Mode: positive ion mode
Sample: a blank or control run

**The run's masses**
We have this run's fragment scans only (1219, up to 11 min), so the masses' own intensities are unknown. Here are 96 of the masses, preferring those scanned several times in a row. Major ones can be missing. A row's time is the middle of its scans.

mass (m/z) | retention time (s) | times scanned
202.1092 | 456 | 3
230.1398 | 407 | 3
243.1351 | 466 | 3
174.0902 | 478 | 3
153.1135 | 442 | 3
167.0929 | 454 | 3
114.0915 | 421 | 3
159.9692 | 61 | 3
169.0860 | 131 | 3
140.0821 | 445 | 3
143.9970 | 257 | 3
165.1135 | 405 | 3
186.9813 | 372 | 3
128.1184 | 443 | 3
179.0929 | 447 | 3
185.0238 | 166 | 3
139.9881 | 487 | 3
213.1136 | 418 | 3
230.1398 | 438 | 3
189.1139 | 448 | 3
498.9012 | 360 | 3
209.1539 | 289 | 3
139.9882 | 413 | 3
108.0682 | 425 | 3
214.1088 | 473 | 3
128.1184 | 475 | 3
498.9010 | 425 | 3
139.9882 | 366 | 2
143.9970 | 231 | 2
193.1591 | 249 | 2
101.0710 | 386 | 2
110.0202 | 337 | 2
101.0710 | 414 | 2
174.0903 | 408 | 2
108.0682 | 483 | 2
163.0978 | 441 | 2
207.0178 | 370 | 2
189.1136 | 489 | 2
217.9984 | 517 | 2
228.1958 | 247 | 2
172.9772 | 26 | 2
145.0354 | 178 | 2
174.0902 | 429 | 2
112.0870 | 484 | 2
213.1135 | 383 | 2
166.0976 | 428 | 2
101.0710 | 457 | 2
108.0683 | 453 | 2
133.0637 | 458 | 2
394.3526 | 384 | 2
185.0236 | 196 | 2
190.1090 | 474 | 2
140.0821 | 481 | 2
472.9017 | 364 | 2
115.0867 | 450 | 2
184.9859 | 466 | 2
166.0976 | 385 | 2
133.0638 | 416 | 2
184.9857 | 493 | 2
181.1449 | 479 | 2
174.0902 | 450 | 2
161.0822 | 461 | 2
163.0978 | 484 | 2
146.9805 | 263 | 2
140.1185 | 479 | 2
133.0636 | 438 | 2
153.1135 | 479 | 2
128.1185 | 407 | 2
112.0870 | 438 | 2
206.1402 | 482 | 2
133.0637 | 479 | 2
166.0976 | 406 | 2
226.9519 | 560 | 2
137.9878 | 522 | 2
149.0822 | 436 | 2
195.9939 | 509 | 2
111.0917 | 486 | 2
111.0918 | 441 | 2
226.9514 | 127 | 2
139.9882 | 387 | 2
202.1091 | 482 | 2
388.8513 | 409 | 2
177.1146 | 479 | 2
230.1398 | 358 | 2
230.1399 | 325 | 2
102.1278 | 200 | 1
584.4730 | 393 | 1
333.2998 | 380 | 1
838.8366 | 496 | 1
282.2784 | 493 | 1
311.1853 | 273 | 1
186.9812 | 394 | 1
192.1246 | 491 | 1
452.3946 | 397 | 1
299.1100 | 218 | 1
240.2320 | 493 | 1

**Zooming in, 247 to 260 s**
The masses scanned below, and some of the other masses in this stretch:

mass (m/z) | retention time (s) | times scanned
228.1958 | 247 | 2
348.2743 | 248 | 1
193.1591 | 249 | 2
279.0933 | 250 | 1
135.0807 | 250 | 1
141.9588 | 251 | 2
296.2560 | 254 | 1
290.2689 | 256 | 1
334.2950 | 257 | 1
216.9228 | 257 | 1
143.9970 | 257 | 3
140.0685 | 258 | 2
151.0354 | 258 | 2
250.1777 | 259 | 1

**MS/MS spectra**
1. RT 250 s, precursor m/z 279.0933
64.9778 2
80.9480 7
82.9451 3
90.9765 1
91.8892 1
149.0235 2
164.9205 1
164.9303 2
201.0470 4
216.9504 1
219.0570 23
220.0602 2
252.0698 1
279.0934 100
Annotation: Ion formula C18H16OP+; adduct and structure open. A better scan would help confirm this.

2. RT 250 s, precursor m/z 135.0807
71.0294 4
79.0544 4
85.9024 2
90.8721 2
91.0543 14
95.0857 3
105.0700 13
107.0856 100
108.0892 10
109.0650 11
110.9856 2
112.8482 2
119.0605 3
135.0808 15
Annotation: C9H11O+; most likely C9H10O as [M+H]+. No structure assigned. Confidence 0.87.
Possible structures for C9H10O [M+H]+ (probability):
- 3,4-Dimethylbenzaldehyde, Cc1ccc(C=O)cc1C, p=15%
- 2,4-Dimethylbenzaldehyde, Cc1ccc(C=O)c(C)c1, p=7%
- 3,5-Dimethylbenzaldehyde, Cc1cc(C)cc(C=O)c1, p=4%
- none of these, p=74%
Peak formulas, by exact mass:
- 135.0808 C9H11O+ precursor
- 109.0650 C7H9O+ loss of C2H2
- 107.0856 C8H11+ loss of CO
- 105.0700 C8H9+ loss of CH2O
- 91.0543 C7H7+ loss of C2H4O
- 79.0544 C6H7+ loss of C3H4O

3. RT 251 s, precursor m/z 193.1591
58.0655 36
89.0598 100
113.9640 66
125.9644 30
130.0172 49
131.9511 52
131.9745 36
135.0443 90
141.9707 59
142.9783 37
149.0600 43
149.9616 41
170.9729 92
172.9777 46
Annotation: Ion formula C13H21O+; adduct and structure open. A better scan would help confirm this. Some main peaks are unassigned, so the spectrum may be mixed.

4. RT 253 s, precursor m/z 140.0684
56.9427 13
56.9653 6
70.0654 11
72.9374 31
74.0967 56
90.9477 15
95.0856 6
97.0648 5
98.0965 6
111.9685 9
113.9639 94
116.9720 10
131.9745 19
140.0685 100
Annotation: Low-mass fragments fit 70.0654 C4H8N+.

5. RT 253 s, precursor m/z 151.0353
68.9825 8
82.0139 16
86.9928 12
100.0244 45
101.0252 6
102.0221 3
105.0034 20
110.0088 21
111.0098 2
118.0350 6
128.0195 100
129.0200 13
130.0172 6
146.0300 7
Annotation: Reads as magnesium adduct ion (MgC5H7N2O2+). Confidence 0.79.

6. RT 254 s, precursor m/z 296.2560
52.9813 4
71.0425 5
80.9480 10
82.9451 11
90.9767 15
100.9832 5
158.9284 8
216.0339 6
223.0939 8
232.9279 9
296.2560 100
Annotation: Best ion formula, uncertain: C16H35NNaO2+. This ion alone may not settle the call.

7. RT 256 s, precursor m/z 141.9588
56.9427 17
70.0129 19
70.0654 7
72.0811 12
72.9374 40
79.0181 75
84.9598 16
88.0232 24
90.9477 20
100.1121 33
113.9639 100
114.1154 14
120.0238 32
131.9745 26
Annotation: Reads as iron adduct ion (FeC3H4NO2+). Confidence 0.97.

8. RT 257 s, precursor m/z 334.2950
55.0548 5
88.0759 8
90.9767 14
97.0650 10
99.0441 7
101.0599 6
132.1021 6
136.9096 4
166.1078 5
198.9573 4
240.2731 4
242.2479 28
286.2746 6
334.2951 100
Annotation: Best ion formula, uncertain: C18H40NO4+. Confidence 0.79.
Peak formulas, by exact mass:
- 334.2951 C18H40NO4+ precursor
- 286.2746 C17H36NO2+ loss of CH4O2
- 242.2479 C15H32NO+ loss of C3H8O3
- 166.1078 C6H16NO4+
- 132.1021 C6H14NO2+
- 101.0599 C5H9O2+
- 99.0441 C5H7O2+
- 97.0650 C6H9O+
- 88.0759 C4H10NO+
- 55.0548 C4H7+

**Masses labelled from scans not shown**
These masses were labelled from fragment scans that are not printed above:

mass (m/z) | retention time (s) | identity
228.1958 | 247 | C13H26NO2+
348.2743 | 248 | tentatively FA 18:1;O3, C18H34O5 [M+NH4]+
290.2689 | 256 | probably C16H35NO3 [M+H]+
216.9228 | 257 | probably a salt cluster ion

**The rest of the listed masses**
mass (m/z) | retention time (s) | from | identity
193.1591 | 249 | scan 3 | probably C13H21O+ (the spectrum may be mixed)
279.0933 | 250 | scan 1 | probably C18H16OP+
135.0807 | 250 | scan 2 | probably C9H10O [M+H]+
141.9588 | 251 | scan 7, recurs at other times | probably an iron adduct ion (perhaps background, or a peak's tail)
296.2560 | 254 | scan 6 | tentatively C16H35NNaO2+
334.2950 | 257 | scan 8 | tentatively C18H40NO4+
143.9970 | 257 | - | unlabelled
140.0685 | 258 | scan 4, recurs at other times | unlabelled (perhaps background, or a peak's tail)
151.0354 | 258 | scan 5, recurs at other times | probably a magnesium adduct ion (perhaps background, or a peak's tail)
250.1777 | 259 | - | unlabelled